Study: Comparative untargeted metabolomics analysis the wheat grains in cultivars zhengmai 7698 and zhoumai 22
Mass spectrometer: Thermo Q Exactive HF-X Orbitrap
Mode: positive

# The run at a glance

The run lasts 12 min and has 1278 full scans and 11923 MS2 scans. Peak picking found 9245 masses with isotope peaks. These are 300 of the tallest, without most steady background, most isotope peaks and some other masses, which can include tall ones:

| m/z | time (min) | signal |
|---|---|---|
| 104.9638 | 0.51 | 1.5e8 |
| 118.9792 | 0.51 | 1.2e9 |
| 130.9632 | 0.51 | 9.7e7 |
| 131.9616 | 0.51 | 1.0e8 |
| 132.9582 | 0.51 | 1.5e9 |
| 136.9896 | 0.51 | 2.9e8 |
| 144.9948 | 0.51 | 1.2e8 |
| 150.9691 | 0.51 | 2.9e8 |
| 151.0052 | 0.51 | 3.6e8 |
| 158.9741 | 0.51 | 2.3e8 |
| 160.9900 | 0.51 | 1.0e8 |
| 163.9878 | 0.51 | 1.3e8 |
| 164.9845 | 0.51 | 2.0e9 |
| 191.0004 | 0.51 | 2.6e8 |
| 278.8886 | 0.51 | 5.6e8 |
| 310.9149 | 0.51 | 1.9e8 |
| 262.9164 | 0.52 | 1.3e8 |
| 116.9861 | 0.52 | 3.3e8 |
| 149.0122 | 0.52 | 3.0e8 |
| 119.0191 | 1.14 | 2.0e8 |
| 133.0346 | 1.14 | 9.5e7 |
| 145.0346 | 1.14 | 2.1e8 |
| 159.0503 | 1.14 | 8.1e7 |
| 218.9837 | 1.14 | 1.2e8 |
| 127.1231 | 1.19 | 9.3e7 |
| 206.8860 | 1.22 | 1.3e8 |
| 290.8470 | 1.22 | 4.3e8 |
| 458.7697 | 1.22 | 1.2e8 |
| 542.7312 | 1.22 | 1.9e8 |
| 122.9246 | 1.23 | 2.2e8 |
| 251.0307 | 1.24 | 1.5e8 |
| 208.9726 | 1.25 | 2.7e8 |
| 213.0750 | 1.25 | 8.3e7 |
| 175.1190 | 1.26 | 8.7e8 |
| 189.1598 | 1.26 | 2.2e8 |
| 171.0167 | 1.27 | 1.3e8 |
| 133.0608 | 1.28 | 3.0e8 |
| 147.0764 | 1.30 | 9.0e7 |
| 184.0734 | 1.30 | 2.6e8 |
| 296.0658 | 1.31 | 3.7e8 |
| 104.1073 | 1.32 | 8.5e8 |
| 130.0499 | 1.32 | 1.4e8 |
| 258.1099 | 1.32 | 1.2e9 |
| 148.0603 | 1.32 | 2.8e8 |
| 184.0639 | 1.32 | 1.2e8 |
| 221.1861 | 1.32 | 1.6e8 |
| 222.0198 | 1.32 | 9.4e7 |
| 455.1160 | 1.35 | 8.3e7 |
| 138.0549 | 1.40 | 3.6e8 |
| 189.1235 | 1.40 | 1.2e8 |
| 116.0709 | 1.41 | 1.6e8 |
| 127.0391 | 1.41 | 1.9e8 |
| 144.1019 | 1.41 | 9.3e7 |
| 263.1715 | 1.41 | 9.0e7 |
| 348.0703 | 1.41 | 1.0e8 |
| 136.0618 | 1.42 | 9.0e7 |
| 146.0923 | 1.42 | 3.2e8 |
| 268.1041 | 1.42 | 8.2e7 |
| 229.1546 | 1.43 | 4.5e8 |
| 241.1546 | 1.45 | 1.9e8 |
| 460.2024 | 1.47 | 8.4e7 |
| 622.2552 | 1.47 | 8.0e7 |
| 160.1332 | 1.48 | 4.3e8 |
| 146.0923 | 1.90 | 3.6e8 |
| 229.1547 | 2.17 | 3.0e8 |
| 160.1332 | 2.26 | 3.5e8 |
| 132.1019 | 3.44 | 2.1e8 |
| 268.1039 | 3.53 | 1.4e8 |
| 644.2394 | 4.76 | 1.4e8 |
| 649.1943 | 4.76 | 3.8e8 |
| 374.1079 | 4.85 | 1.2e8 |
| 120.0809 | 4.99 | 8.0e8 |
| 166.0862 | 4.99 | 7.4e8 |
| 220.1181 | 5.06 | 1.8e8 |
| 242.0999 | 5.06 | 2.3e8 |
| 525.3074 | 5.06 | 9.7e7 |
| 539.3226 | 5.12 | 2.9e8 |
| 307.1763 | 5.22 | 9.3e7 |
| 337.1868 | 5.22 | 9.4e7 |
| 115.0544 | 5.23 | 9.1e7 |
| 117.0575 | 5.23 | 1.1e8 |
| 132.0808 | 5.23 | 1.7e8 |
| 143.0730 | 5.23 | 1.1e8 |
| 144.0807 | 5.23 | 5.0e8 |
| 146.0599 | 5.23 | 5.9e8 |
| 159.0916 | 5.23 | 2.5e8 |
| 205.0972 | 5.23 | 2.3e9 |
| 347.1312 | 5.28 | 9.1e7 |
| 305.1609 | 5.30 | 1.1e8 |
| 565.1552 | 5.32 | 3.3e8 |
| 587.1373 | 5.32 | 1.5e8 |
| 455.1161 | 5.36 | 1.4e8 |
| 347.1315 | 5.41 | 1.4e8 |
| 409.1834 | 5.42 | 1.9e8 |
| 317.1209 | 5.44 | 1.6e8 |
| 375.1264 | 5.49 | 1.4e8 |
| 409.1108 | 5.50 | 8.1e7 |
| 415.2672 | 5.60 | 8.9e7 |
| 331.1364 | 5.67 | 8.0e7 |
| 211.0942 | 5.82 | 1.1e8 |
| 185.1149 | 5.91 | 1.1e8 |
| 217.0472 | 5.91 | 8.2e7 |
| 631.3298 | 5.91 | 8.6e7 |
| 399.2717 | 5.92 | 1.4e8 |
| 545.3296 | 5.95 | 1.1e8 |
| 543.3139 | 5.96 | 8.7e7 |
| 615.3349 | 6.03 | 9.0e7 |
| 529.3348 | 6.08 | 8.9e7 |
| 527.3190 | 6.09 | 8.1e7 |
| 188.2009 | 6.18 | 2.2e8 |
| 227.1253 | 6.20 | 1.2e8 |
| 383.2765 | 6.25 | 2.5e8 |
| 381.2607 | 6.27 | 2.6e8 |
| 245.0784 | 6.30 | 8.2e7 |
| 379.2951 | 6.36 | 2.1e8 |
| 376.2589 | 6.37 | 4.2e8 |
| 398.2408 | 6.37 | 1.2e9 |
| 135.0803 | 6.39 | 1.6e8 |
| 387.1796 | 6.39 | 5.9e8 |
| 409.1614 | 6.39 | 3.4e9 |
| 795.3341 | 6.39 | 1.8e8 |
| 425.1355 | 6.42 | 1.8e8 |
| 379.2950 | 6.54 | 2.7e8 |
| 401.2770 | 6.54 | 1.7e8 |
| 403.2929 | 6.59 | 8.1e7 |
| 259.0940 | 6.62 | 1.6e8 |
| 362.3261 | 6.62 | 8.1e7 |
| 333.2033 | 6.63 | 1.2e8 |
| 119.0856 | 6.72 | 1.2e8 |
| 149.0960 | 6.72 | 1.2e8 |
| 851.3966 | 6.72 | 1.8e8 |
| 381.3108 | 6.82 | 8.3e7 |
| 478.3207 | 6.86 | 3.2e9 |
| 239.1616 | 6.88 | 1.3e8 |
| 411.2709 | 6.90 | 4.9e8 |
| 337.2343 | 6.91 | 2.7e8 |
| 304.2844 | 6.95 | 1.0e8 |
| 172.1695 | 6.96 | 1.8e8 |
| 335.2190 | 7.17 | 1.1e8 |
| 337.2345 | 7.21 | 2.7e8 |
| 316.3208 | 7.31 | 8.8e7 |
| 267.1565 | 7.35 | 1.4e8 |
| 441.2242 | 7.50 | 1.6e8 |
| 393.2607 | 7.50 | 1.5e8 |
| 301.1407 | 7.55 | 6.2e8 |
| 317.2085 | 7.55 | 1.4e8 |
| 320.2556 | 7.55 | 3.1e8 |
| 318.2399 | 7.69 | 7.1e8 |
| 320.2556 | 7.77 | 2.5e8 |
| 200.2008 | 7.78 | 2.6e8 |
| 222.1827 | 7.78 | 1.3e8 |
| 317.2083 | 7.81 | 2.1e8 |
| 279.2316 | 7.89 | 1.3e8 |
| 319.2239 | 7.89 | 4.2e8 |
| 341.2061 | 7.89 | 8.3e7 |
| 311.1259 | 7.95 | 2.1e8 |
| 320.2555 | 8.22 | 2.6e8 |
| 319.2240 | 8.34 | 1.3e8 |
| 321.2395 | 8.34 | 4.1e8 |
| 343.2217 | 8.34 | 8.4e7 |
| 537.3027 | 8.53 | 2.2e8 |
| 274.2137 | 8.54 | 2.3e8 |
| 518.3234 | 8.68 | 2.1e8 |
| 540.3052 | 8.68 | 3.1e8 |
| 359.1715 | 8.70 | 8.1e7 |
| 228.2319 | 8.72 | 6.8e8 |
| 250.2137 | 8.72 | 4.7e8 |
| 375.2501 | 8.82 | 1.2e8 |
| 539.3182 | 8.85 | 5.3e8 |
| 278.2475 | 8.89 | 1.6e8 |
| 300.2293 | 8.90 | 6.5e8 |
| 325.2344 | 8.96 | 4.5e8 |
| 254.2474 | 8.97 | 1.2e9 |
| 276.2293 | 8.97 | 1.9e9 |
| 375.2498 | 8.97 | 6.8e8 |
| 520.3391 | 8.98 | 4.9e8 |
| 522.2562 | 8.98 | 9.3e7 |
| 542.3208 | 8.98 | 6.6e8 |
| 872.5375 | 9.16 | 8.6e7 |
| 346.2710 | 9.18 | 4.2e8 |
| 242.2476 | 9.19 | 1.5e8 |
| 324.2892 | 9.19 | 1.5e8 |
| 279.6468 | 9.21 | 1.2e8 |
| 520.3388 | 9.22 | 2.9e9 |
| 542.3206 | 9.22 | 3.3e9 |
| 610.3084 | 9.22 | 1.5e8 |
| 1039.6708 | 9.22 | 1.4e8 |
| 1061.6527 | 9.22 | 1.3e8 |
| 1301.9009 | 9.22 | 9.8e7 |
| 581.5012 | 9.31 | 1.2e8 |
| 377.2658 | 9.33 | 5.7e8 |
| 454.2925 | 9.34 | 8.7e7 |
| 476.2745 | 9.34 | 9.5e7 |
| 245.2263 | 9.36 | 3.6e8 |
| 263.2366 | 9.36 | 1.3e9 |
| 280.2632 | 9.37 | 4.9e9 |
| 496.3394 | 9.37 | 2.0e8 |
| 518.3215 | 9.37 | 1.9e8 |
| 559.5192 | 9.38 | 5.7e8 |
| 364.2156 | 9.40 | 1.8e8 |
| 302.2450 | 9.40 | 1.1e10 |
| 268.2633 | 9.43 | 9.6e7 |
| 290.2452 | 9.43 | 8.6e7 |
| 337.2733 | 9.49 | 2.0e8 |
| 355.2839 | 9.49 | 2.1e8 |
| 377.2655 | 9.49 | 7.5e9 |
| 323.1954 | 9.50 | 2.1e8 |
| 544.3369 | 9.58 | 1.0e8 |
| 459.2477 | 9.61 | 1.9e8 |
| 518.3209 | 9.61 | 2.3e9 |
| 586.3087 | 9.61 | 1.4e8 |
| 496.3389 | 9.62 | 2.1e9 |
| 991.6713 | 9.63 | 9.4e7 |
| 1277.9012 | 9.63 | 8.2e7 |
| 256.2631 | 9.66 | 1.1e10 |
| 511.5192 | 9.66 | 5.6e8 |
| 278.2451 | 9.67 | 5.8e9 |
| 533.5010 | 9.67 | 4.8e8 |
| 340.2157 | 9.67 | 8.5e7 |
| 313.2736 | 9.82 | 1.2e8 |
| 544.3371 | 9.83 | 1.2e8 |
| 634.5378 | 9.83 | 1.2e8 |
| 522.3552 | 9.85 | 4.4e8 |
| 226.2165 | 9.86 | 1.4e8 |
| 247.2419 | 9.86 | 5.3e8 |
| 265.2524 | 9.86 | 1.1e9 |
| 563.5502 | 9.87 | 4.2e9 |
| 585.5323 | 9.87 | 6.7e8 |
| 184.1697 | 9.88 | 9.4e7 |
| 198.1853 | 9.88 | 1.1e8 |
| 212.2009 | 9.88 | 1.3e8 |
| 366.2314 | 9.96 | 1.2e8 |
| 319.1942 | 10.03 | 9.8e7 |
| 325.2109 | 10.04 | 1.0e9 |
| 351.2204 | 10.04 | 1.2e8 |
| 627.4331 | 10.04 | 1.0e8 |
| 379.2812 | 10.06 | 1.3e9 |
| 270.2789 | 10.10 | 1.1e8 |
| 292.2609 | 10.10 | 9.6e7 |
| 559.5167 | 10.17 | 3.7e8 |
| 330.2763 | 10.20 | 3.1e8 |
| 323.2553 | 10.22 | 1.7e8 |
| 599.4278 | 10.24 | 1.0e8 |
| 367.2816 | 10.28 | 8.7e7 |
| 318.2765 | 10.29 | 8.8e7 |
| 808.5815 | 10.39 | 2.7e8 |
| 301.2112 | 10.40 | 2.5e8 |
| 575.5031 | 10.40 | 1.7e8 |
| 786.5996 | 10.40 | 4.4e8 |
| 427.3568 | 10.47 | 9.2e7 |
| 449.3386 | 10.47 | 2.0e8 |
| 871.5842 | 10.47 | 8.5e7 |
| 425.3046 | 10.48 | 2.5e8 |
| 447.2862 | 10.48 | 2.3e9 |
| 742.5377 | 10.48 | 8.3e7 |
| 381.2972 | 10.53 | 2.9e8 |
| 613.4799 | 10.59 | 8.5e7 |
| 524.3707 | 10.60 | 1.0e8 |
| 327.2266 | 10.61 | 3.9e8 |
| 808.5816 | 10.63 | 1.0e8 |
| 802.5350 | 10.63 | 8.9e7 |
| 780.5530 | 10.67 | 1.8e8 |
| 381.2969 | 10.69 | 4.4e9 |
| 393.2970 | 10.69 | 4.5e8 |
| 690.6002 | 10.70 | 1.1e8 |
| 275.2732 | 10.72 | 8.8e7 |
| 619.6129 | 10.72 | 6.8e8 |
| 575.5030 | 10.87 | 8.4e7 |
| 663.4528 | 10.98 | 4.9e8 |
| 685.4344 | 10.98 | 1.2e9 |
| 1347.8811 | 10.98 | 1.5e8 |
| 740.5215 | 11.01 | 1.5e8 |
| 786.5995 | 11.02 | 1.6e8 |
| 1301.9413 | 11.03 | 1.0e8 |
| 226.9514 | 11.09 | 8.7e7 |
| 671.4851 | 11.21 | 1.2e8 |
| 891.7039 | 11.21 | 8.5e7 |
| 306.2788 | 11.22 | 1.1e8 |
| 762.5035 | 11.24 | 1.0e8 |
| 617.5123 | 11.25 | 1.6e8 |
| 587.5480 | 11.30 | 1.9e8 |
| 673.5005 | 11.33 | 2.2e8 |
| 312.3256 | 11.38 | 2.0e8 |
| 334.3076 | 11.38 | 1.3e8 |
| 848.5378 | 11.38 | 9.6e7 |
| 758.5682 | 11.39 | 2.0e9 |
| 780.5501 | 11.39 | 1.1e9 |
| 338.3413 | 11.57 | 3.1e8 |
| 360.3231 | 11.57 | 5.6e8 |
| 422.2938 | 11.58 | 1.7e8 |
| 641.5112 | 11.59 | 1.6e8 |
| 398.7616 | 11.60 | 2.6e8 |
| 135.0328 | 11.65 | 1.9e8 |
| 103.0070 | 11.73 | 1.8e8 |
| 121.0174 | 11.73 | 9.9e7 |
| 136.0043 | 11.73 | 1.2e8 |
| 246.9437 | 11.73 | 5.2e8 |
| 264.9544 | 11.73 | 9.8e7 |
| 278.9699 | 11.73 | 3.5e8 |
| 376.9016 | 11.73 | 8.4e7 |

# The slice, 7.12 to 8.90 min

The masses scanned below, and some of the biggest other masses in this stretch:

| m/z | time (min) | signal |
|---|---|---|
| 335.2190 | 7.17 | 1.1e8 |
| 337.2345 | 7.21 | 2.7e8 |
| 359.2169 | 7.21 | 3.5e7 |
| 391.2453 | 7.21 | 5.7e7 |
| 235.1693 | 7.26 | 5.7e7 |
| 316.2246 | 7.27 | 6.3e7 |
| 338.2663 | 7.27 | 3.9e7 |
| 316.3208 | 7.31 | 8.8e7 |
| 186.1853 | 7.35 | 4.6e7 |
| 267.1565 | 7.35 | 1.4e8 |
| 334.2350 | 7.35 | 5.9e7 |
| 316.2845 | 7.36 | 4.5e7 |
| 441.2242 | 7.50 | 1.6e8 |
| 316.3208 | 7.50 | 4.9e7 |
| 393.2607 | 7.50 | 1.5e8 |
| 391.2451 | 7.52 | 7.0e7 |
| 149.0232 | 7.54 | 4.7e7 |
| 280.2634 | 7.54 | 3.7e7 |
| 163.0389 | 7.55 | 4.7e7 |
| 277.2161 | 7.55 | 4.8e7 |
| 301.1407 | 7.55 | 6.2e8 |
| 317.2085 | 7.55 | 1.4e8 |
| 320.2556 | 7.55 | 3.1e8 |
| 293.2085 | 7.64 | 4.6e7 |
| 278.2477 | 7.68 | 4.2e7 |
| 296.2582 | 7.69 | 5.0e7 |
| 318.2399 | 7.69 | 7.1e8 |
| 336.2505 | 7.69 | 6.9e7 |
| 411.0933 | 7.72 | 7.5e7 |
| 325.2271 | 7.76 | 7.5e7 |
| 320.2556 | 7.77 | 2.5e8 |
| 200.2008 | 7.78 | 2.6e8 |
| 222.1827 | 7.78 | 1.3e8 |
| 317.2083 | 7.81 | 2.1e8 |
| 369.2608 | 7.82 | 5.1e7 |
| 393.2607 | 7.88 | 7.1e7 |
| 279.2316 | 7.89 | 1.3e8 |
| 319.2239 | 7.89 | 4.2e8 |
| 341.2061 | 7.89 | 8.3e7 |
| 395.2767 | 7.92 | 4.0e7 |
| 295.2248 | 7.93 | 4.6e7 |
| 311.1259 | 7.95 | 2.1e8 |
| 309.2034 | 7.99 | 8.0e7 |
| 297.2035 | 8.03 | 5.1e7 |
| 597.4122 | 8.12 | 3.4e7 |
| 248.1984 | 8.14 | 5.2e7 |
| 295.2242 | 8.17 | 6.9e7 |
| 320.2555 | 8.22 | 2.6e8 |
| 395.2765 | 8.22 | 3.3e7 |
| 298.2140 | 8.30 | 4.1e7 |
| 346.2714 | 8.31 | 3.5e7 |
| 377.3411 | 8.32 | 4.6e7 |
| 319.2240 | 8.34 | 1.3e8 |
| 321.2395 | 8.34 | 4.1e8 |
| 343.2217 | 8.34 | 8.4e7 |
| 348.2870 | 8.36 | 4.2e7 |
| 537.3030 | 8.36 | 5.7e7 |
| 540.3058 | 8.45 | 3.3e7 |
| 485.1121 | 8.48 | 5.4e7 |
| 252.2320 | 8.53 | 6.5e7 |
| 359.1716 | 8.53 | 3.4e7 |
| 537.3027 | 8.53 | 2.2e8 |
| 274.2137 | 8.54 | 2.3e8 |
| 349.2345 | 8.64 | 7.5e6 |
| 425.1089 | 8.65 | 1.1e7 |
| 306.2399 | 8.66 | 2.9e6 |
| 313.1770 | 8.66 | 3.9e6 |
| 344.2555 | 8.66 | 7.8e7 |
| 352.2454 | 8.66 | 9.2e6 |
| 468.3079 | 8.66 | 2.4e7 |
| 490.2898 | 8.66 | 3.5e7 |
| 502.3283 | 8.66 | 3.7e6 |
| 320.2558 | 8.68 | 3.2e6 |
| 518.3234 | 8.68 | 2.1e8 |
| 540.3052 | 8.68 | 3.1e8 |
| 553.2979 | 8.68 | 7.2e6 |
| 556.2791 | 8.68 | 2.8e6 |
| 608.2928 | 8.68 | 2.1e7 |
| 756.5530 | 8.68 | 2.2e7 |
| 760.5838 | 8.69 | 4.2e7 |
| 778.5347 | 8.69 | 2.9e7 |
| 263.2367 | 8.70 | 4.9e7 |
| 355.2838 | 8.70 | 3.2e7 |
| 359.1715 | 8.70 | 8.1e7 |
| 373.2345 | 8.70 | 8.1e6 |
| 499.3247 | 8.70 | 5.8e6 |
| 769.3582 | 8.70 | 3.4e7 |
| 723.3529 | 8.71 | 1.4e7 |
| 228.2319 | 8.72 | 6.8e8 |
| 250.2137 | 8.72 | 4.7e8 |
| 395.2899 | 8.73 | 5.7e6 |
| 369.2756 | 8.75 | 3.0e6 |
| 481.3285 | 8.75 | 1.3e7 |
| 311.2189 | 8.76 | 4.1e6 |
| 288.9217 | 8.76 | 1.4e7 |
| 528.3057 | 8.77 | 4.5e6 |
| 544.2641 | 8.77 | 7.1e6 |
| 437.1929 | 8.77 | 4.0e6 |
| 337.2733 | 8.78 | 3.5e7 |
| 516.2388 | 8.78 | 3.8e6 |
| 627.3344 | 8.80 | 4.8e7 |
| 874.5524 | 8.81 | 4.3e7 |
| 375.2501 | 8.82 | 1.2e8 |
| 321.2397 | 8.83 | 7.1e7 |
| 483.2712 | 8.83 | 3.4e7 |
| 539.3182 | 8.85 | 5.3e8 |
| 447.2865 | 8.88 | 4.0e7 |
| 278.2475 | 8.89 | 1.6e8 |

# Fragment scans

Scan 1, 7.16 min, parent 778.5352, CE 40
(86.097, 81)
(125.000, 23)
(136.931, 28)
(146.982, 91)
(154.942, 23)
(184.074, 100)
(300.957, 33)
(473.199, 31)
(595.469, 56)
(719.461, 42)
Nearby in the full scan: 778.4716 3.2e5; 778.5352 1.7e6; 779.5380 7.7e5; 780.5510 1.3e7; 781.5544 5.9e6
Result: The ion is C42H78NNaO8P+. Class: Glycerophospholipids.
Fragment ions:
- 719.461: C39H69NaO8P+
- 146.982: C2H5NaO4P+
- 86.097: C5H12N+

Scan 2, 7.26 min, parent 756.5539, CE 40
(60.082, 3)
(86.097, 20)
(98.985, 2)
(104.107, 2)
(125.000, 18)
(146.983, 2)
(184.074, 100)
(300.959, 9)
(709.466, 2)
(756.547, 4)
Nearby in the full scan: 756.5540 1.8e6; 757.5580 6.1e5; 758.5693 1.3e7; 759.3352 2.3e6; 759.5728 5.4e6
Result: Lipid PC 34:3 (C42H78NO8P, [M+H]+); chains and positions are not fixed.
Fragment ions:
- 756.547: precursor
- 184.074: C5H15NO4P+
- 125.000: C2H6O4P+
- 86.097: C5H12N+

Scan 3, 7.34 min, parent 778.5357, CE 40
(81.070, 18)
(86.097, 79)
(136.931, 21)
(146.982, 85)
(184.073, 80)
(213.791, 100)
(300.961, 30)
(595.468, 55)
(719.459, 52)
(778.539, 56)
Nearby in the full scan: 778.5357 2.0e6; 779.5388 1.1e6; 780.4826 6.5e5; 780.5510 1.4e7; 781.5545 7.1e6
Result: Comes out with scan 2, and together they fit one molecule, C42H78NO8P, as [M+H]+ there and [M+Na]+ here. That would make the ion C42H78NNaO8P+.
Fragment ions:
- 778.539: precursor
- 146.982: C2H5NaO4P+
- 86.097: C5H12N+
- 81.070: C6H9+

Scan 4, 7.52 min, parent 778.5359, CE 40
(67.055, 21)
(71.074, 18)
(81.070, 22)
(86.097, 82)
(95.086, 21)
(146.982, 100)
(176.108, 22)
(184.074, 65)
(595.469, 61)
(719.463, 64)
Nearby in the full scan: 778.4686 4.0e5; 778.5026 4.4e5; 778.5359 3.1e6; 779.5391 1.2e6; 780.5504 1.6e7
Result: This mass peaks at the same time as that of scan 2, and the two masses fit one molecule, C42H78NO8P, as [M+H]+ there and [M+Na]+ here. That would make the ion C42H78NNaO8P+.
Fragment ions:
- 719.463: C39H69NaO8P+
- 176.108: C11H14NO+
- 146.982: C2H5NaO4P+
- 95.086: C7H11+
- 86.097: C5H12N+
- 81.070: C6H9+
- 67.055: C5H7+

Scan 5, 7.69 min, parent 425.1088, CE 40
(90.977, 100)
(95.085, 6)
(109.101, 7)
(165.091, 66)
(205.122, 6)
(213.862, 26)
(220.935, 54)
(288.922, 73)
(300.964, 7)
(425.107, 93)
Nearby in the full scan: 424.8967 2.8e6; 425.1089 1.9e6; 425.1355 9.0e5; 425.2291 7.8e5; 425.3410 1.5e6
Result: Low-mass fragments fit 109.101 C8H13+, 95.085 C7H11+. The spectrum may be mixed.

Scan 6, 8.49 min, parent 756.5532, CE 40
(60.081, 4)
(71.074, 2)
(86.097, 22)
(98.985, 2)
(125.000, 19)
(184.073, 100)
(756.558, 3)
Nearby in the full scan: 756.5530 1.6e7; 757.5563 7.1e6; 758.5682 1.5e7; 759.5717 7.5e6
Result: PC 34:3, C42H78NO8P, [M+H]+; phosphatidylcholine by its class-specific fragments. Sum composition; the individual chains are not resolved.
Fragment ions:
- 756.558: precursor
- 184.073: C5H15NO4P+
- 125.000: C2H6O4P+
- 86.097: C5H12N+
- 60.081: C3H10N+

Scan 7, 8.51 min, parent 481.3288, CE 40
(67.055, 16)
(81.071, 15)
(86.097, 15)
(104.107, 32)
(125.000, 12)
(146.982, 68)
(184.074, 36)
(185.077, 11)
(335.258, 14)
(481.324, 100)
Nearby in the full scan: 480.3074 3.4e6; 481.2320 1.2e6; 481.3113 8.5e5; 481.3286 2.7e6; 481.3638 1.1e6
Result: Low-mass fragments fit 104.107 C5H14NO+, 86.097 C5H12N+, 81.071 C6H9+, 67.055 C5H7+. Commonly read as 104.107 (choline), though other structures fit. The spectrum may be mixed.

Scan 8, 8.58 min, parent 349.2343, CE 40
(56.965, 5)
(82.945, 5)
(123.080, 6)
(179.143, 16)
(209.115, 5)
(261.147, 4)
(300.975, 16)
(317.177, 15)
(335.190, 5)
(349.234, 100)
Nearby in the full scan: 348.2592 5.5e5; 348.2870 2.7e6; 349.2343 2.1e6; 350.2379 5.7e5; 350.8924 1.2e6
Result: No confident match or formula.

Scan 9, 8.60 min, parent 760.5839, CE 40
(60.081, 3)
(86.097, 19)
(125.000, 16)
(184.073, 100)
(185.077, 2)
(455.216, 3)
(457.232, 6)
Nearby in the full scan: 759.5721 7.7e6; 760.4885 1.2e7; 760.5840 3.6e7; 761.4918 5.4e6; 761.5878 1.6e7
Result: PC 34:1, C42H82NO8P, [M+H]+; phosphatidylcholine by its class-specific fragments. Sum composition; the individual chains are not resolved.
Fragment ions:
- 184.073: C5H15NO4P+
- 125.000: C2H6O4P+
- 86.097: C5H12N+

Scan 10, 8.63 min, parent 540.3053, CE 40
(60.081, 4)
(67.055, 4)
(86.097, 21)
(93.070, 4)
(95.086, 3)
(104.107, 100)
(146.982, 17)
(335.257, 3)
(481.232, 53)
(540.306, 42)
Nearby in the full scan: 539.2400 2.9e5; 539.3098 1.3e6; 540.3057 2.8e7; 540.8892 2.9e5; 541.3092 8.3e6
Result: The ion is C26H48NNaO7P+. Class: Glycerophospholipids.
Fragment ions:
- 540.306: precursor
- 481.232: C23H39NaO7P+
- 146.982: C2H5NaO4P+
- 104.107: C5H14NO+
- 86.097: C5H12N+
- 67.055: C5H7+

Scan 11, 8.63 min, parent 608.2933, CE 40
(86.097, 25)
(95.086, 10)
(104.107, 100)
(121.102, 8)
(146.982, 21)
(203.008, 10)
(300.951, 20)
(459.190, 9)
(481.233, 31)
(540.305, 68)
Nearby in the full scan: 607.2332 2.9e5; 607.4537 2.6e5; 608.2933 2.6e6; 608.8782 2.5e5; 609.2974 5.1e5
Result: Low-mass fragments fit 121.102 C9H13+, 104.107 C5H14NO+, 95.086 C7H11+, 86.097 C5H12N+. Commonly read as 104.107 (choline), 86.097 (leucine or isoleucine immonium), though other structures fit.

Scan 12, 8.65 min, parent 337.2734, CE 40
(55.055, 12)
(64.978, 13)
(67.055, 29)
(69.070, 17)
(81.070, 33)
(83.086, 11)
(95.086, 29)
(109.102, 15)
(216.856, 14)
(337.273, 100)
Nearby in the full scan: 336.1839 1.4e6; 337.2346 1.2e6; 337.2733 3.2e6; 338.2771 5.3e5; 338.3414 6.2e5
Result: Tentatively the lipid MG 18:2 (C21H38O4, [M+H-H2O]+).
Fragment ions:
- 337.273: precursor
- 109.102: C8H13+
- 95.086: C7H11+
- 83.086: C6H11+
- 81.070: C6H9+
- 69.070: C5H9+
- 67.055: C5H7+
- 55.055: C4H7+

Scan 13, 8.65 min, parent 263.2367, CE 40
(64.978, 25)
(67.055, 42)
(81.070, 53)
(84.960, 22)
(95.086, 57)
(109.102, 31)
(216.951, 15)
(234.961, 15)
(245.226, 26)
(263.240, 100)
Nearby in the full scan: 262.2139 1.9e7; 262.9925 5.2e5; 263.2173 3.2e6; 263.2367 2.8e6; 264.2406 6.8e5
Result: Mass differences fit H2O to 245.226. Low-mass fragments fit 109.102 C8H13+, 95.086 C7H11+, 81.070 C6H9+, 67.055 C5H7+. The spectrum may be mixed.

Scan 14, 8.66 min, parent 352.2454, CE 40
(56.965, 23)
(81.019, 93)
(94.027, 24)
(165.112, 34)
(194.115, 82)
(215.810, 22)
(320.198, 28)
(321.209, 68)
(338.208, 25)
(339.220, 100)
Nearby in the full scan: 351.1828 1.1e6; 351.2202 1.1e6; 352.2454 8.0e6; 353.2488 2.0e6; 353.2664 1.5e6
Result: Tentative composition C18H35NNaO4+. Another ion of the same compound would help confirm this.
Fragment ions:
- 194.115: C9H17NNaO2+
- 165.112: C7H17O4+
- 94.027: C3H5NNaO+

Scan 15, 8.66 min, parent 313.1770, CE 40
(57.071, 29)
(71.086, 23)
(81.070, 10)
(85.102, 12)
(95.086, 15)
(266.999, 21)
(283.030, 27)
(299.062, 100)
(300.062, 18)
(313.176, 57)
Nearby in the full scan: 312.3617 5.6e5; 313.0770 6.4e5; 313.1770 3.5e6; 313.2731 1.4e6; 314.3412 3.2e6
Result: Low-mass fragments fit 95.086 C7H11+, 85.102 C6H13+, 81.070 C6H9+, 71.086 C5H11+, 57.071 C4H9+.

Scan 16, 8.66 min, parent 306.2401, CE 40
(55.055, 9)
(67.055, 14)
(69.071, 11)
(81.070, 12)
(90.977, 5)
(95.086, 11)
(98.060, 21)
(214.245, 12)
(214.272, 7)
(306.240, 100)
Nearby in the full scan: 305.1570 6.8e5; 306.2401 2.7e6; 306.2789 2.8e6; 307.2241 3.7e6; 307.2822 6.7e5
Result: Low-mass fragments fit 98.060 C5H8NO+, 95.086 C7H11+, 81.070 C6H9+, 69.071 C5H9+, 67.055 C5H7+, 55.055 C4H7+. The spectrum may be mixed.

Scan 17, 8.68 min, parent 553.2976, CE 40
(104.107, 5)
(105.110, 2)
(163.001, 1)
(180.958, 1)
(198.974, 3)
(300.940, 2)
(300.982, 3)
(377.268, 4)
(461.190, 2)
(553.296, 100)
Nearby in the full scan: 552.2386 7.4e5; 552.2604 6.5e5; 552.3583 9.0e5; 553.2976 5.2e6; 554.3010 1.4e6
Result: Mass differences fit C6H8O6 to 377.268. Low-mass fragments fit 104.107 C5H14NO+. Commonly read as 104.107 (choline), though other structures fit.

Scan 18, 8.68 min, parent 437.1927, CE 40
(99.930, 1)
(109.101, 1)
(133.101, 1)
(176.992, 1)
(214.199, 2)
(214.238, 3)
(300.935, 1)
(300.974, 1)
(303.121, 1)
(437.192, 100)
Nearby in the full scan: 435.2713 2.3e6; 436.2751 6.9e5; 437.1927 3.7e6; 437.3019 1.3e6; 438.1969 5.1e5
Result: Tentative composition C24H30NaO6+. This scan alone may not settle the call.

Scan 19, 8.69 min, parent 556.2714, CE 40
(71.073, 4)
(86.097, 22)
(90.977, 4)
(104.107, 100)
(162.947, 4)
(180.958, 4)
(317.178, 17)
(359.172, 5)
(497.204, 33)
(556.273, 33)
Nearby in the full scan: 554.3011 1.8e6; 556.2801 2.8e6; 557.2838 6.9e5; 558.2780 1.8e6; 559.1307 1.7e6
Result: Elutes with scan 10, and together they fit one molecule, C26H48NO7P, as [M+Na]+ there and [M+K]+ here. Without that clue: Low-mass fragments fit 104.107 C5H14NO+, 86.097 C5H12N+. Commonly read as 104.107 (choline), 86.097 (leucine or isoleucine immonium), though other structures fit.

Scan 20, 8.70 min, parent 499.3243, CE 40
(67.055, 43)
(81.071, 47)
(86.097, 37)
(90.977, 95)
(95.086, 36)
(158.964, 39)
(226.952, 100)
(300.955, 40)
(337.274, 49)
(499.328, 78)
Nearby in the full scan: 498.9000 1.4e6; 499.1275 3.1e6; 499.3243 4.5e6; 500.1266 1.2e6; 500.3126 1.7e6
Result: Low-mass fragments fit 95.086 C7H11+, 86.097 C5H12N+, 81.071 C6H9+, 67.055 C5H7+. Commonly read as 86.097 (leucine or isoleucine immonium), though other structures fit.

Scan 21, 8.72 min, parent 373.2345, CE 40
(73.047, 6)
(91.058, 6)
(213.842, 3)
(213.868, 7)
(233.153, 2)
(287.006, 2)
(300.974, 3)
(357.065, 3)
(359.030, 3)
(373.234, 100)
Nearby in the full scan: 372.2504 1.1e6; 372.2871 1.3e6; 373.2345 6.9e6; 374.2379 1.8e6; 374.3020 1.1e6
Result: Reads as calcium adduct ion (CaC15H38N2O4Na+). This scan alone may not settle the call.

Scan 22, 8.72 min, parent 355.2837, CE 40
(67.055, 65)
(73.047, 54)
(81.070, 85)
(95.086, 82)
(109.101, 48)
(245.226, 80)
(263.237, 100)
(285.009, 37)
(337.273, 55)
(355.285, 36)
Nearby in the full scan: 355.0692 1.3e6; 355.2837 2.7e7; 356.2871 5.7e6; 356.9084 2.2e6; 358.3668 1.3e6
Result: C21H39O4+; most likely C21H38O4 as [M+H]+. No structure assigned.
Fragment ions:
- 355.285: precursor
- 263.237: C18H31O+
- 245.226: C18H29+
- 109.101: C8H13+
- 95.086: C7H11+
- 81.070: C6H9+
- 67.055: C5H7+

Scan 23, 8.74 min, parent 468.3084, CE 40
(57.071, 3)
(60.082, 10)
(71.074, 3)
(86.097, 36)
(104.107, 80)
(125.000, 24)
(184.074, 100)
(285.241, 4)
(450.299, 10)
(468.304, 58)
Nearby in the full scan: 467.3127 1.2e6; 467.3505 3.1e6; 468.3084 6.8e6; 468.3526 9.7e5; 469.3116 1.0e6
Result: Fragments are those of a lysophosphatidylcholine. Mass fits LPC 14:0, C22H46NO7P, as [M+H]+.
Fragment ions:
- 468.304: precursor
- 450.299: C22H45NO6P+
- 184.074: C5H15NO4P+
- 125.000: C2H6O4P+
- 104.107: C5H14NO+
- 86.097: C5H12N+
- 60.082: C3H10N+

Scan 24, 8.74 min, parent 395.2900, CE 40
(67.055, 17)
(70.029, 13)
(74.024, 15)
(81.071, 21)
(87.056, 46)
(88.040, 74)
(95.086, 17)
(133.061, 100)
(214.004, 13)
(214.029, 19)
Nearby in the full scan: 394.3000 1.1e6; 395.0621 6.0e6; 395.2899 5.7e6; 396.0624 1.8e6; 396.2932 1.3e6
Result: Tentatively the lipid FA 18:2 amide of asparagine (C22H38N2O4, [M+H]+). The spectrum may be mixed.
Fragment ions:
- 133.061: C4H9N2O3+
- 95.086: C7H11+
- 88.040: C3H6NO2+
- 87.056: C3H7N2O+
- 81.071: C6H9+
- 74.024: C2H4NO2+
- 70.029: C3H4NO+
- 67.055: C5H7+

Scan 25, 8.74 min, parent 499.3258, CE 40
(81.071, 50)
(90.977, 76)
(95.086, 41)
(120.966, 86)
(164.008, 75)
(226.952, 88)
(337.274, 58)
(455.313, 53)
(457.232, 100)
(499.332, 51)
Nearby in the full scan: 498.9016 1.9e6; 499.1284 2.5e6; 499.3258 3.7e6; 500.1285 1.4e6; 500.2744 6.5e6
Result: Mass differences fit C6H10O5 to 337.274. Low-mass fragments fit 95.086 C7H11+, 81.071 C6H9+. The spectrum may be mixed.

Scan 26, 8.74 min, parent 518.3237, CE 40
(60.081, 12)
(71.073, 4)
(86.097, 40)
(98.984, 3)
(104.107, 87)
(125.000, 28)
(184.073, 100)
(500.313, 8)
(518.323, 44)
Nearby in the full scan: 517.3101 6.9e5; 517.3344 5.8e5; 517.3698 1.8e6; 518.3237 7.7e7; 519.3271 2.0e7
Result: Elutes with scan 10, and together they fit one molecule, C26H48NO7P, as [M+Na]+ there and [M+H]+ here. lysophosphatidylcholine; LPC 18:3; C26H48NO7P; [M+H]+.
Fragment ions:
- 518.323: precursor
- 500.313: C26H47NO6P+
- 184.073: C5H15NO4P+
- 125.000: C2H6O4P+
- 104.107: C5H14NO+
- 86.097: C5H12N+
- 60.081: C3H10N+

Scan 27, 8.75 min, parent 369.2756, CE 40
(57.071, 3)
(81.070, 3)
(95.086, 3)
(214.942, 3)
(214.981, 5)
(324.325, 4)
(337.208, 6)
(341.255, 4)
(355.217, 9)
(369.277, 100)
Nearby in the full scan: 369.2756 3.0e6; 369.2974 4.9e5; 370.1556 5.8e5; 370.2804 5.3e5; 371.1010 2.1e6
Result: Low-mass fragments fit 95.086 C7H11+, 81.070 C6H9+, 57.071 C4H9+.

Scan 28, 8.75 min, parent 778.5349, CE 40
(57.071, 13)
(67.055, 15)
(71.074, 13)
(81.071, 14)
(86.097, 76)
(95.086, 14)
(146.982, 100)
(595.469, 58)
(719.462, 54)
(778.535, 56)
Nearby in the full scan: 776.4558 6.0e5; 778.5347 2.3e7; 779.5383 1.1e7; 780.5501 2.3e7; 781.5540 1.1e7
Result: This mass peaks at the same time as that of scan 2, and the two masses fit one molecule, C42H78NO8P, as [M+H]+ there and [M+Na]+ here. The ion is then C42H78NNaO8P+.
Fragment ions:
- 778.535: precursor
- 719.462: C39H69NaO8P+
- 146.982: C2H5NaO4P+
- 95.086: C7H11+
- 86.097: C5H12N+
- 81.071: C6H9+
- 67.055: C5H7+
- 57.071: C4H9+

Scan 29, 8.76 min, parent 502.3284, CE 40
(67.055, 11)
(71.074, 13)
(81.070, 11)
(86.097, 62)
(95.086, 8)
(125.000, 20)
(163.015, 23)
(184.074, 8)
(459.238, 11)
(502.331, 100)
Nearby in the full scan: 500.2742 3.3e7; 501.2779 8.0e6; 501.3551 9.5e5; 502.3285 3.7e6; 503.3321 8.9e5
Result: C26H49NO6P+; most likely C26H48NO6P as [M+H]+. No structure assigned. Class: Glycerophospholipids.
Fragment ions:
- 502.331: precursor
- 184.074: C5H15NO4P+
- 163.015: C5H8O4P+
- 125.000: C2H6O4P+
- 95.086: C7H11+
- 86.097: C5H12N+
- 81.070: C6H9+
- 67.055: C5H7+

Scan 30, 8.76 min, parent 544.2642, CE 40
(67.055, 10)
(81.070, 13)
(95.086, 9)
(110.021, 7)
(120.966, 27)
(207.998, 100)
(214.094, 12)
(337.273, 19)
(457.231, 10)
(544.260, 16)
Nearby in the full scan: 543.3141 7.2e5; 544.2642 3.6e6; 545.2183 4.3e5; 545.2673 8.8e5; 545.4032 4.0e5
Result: Probably LPS 18:2, C24H44NO9P, as [M+Na]+.
Fragment ions:
- 544.260: precursor
- 207.998: C3H8NNaO6P+
- 110.021: C3H5NNaO2+
- 95.086: C7H11+
- 81.070: C6H9+
- 67.055: C5H7+

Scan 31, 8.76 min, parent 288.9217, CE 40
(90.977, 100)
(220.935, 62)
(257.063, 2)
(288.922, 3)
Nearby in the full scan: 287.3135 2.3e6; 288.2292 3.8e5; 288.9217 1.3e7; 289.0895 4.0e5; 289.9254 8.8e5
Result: Likely inorganic or metal-containing ion.

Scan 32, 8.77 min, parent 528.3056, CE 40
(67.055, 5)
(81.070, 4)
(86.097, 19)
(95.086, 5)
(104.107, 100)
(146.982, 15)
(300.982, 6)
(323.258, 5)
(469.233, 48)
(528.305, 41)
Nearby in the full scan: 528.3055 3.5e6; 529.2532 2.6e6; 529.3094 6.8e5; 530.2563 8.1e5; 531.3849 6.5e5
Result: Tentatively the lipid LPC 17:2 (C25H48NO7P, [M+Na]+).
Fragment ions:
- 528.305: precursor
- 469.233: C22H39NaO7P+
- 323.258: C20H35O3+
- 146.982: C2H5NaO4P+
- 104.107: C5H14NO+
- 95.086: C7H11+
- 86.097: C5H12N+
- 81.070: C6H9+
- 67.055: C5H7+

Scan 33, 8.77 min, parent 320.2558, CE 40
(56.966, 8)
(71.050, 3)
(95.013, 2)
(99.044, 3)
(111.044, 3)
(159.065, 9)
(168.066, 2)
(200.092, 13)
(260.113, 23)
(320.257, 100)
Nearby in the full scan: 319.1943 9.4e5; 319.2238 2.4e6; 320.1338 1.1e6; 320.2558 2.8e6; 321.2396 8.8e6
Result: Low-mass fragments fit 111.044 C6H7O2+, 99.044 C5H7O2+, 95.013 C5H3O2+, 71.050 C4H7O+.

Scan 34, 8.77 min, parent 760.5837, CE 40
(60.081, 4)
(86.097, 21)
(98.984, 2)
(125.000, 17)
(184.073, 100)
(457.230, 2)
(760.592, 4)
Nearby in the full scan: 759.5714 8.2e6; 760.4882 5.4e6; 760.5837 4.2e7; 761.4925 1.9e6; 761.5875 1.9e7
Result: Lipid: PC 34:1 (C42H82NO8P, [M+H]+). Sum composition; the individual chains are not resolved.
Fragment ions:
- 760.592: precursor
- 184.073: C5H15NO4P+
- 125.000: C2H6O4P+
- 86.097: C5H12N+

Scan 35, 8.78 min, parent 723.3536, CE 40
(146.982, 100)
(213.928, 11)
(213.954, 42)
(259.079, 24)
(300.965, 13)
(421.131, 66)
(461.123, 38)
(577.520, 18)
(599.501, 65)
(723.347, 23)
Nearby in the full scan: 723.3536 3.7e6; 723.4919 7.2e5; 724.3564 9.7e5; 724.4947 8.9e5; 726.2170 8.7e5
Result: No annotation.

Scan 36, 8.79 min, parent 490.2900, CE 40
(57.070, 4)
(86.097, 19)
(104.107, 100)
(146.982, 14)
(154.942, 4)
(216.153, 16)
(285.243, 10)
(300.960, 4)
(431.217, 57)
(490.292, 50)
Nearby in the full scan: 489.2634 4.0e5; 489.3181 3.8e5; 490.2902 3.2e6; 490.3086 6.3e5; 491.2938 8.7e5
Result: Comes out with scan 23, and the two masses fit one molecule, C22H46NO7P, as [M+H]+ there and [M+Na]+ here. [M+Na]+ of LPC 14:0, C22H46NO7P; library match, given at the level the spectrum supports. Class: lysophosphatidylcholine.
Fragment ions:
- 490.292: precursor
- 431.217: C19H37NaO7P+
- 285.243: C17H33O3+
- 146.982: C2H5NaO4P+
- 104.107: C5H14NO+
- 86.097: C5H12N+

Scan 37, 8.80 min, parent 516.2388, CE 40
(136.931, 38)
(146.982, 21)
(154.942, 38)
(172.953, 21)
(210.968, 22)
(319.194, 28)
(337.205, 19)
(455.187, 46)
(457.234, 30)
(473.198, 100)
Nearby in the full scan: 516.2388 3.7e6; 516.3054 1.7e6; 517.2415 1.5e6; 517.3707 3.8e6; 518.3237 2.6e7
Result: No confident match or formula.

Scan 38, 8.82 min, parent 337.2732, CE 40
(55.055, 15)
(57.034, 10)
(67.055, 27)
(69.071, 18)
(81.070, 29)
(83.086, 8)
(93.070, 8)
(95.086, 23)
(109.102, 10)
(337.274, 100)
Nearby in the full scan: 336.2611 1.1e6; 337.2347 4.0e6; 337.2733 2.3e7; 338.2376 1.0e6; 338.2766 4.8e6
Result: The ion is C21H37O3+. Possibly formed in the source.
Fragment ions:
- 337.274: precursor
- 109.102: C8H13+
- 95.086: C7H11+
- 93.070: C7H9+
- 83.086: C6H11+
- 81.070: C6H9+
- 69.071: C5H9+
- 67.055: C5H7+
- 57.034: C3H5O+
- 55.055: C4H7+

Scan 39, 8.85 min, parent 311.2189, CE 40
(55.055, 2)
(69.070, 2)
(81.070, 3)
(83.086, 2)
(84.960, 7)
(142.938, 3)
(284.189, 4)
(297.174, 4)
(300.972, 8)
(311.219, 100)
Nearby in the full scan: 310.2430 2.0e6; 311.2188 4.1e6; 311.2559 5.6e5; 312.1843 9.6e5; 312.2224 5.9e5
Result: Low-mass fragments fit 83.086 C6H11+, 81.070 C6H9+, 69.070 C5H9+, 55.055 C4H7+.

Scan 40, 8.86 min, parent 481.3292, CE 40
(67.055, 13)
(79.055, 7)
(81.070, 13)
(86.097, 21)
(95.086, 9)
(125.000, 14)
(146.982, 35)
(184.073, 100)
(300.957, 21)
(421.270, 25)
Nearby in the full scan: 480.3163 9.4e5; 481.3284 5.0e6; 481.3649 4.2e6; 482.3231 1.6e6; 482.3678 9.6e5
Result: Low-mass fragments fit 95.086 C7H11+, 86.097 C5H12N+, 81.070 C6H9+, 79.055 C6H7+, 67.055 C5H7+. The spectrum may be mixed.

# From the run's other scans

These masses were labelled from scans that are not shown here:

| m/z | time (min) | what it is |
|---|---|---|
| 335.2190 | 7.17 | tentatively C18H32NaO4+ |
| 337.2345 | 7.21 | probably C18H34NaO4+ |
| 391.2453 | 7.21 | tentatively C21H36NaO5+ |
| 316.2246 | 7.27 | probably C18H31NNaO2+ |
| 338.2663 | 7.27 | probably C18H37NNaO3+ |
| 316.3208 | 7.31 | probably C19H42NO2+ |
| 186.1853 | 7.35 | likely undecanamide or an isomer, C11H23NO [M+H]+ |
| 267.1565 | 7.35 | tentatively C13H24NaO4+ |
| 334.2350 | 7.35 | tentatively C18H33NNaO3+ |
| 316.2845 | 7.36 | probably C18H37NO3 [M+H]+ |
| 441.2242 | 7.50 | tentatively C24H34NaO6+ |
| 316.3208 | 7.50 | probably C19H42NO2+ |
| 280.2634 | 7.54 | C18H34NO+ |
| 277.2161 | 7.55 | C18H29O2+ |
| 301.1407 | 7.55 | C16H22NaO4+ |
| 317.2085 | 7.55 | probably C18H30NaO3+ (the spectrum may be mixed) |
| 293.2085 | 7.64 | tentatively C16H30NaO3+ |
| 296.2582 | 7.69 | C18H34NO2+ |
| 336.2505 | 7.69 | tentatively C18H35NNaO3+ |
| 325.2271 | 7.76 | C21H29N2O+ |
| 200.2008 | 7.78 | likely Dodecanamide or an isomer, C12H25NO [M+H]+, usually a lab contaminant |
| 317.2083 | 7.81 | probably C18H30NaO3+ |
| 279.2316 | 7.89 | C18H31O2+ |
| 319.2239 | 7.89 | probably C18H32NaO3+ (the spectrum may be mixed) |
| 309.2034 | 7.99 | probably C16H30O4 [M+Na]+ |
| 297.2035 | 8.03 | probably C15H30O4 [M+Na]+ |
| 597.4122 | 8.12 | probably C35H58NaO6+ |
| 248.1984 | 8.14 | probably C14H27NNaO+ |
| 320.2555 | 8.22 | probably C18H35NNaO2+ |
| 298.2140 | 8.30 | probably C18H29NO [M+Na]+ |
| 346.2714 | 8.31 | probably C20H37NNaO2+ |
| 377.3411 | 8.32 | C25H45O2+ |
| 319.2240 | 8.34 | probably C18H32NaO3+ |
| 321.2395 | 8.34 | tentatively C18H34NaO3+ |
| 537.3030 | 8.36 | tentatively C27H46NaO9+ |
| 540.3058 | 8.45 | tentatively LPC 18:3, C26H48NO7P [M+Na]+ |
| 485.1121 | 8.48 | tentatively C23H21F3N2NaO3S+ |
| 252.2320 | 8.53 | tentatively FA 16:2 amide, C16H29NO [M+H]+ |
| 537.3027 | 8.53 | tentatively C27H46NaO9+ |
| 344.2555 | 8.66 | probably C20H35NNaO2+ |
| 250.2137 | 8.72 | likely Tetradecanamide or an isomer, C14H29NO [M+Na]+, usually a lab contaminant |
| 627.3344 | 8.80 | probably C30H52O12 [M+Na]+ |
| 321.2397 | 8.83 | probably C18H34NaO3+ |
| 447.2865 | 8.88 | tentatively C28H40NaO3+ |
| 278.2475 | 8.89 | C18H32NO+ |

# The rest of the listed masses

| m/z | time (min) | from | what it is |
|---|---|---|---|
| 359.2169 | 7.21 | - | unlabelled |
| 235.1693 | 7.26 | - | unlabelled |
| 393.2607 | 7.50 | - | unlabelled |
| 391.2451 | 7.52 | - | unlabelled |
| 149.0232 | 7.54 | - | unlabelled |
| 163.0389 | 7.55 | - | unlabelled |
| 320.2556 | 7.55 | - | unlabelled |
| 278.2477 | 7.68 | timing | probably [M+H-H2O]+ of the molecule that gives 296.2582 (C18H33NO2) |
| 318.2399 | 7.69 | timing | probably [M+Na]+ of the molecule that gives 296.2582 (C18H33NO2) |
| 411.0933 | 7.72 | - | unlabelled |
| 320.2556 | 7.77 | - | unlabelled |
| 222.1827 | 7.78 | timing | probably [M+Na]+ of the molecule that gives 200.2008 (likely Dodecanamide or an isomer), usually a lab contaminant |
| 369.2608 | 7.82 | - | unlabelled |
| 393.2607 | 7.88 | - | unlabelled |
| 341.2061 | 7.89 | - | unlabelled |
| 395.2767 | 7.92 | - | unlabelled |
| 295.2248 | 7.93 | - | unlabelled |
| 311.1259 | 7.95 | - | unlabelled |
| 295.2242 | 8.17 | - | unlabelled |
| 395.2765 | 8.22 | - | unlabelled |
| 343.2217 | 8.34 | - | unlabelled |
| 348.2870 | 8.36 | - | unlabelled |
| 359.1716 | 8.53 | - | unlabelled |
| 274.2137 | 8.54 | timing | probably [M+Na]+ of the molecule that gives 252.2320 (tentatively FA 16:2 amide) |
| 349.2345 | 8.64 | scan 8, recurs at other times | unlabelled (perhaps background, or a peak's tail) |
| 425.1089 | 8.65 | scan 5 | unlabelled |
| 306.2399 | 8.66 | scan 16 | unlabelled |
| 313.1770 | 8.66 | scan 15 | unlabelled |
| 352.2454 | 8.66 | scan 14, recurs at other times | tentatively C18H35NNaO4+ (perhaps background, or a peak's tail) |
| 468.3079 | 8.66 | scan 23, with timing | probably [M+H]+ of the molecule that gives 490.2898 (putatively LPC 14:0) |
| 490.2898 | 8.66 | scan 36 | putatively LPC 14:0, C22H46NO7P [M+Na]+ |
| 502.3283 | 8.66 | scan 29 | probably C26H48NO6P [M+H]+ |
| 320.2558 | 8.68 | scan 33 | unlabelled |
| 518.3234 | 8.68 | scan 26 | LPC 18:3, C26H48NO7P [M+H]+ |
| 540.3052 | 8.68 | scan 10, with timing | probably [M+Na]+ of the molecule that gives 518.3234 (LPC 18:3) |
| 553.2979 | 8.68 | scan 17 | unlabelled |
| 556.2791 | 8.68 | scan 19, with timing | probably [M+K]+ of the molecule that gives 518.3234 (LPC 18:3) |
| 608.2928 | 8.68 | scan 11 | unlabelled |
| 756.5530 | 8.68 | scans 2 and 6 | PC 34:3, C42H78NO8P [M+H]+ |
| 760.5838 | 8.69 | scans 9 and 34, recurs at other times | PC 34:1, C42H82NO8P [M+H]+ (perhaps background, or a peak's tail) |
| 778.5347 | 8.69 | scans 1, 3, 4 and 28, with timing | probably [M+Na]+ of the molecule that gives 756.5530 (PC 34:3) |
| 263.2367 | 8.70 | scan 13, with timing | probably an in-source fragment of the molecule that gives 355.2838 (C21H38O4) |
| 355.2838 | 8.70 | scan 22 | probably C21H38O4 [M+H]+ |
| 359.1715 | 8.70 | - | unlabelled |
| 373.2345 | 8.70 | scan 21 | probably a calcium adduct ion |
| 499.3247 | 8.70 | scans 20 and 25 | unlabelled |
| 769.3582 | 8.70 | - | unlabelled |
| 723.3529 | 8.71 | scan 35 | unlabelled |
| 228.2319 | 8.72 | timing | probably [M+H]+ of the molecule that gives 250.2137 (likely Tetradecanamide or an isomer), usually a lab contaminant |
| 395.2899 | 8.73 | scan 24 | tentatively FA 18:2 amide of asparagine, C22H38N2O4 [M+H]+ (the spectrum may be mixed) |
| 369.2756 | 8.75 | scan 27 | unlabelled |
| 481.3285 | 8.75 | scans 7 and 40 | unlabelled |
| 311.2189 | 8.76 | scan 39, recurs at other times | unlabelled (perhaps background, or a peak's tail) |
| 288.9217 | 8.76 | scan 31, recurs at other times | probably an inorganic or metal-containing ion (perhaps background, or a peak's tail) |
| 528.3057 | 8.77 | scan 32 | tentatively LPC 17:2, C25H48NO7P [M+Na]+ |
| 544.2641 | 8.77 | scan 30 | likely LPS 18:2, C24H44NO9P [M+Na]+ |
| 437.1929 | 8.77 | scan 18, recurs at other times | tentatively C24H30NaO6+ (perhaps background, or a peak's tail) |
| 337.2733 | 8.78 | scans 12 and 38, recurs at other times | tentatively MG 18:2, C21H38O4 [M+H-H2O]+ (perhaps background, or a peak's tail) |
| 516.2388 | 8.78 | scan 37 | unlabelled |
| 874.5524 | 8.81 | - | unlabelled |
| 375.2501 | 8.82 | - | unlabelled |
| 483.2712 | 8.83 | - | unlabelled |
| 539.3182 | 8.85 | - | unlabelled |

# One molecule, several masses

- At 7.69 min, 3 masses probably come from one molecule, C18H33NO2: 296.2582 [M+H]+, 318.2399 [M+Na]+ and 278.2477 [M+H-H2O]+.
- At 7.78 min, 2 masses probably come from one molecule, likely Dodecanamide or an isomer (C12H25NO), usually a lab contaminant: 200.2008 [M+H]+ and 222.1827 [M+Na]+.
- At 8.53 min, 2 masses probably come from one molecule, tentatively FA 16:2 amide (C16H29NO): 252.2320 [M+H]+ and 274.2137 [M+Na]+.
- At 8.66 min, 2 masses probably come from one molecule, putatively LPC 14:0 (C22H46NO7P): 490.2898 [M+Na]+ and 468.3079 [M+H]+.
- At 8.68 min, 3 masses probably come from one molecule, LPC 18:3 (C26H48NO7P): 518.3234 [M+H]+, 540.3052 [M+Na]+ and 556.2791 [M+K]+.
- At 8.68 min, 2 masses probably come from one molecule, PC 34:3 (C42H78NO8P): 756.5530 [M+H]+ and 778.5347 [M+Na]+.
- At 8.70 min, 2 masses probably come from one molecule, C21H38O4: 355.2838 [M+H]+ and 263.2367 fragment.
- At 8.72 min, 2 masses probably come from one molecule, likely Tetradecanamide or an isomer (C14H29NO), usually a lab contaminant: 250.2137 [M+Na]+ and 228.2319 [M+H]+.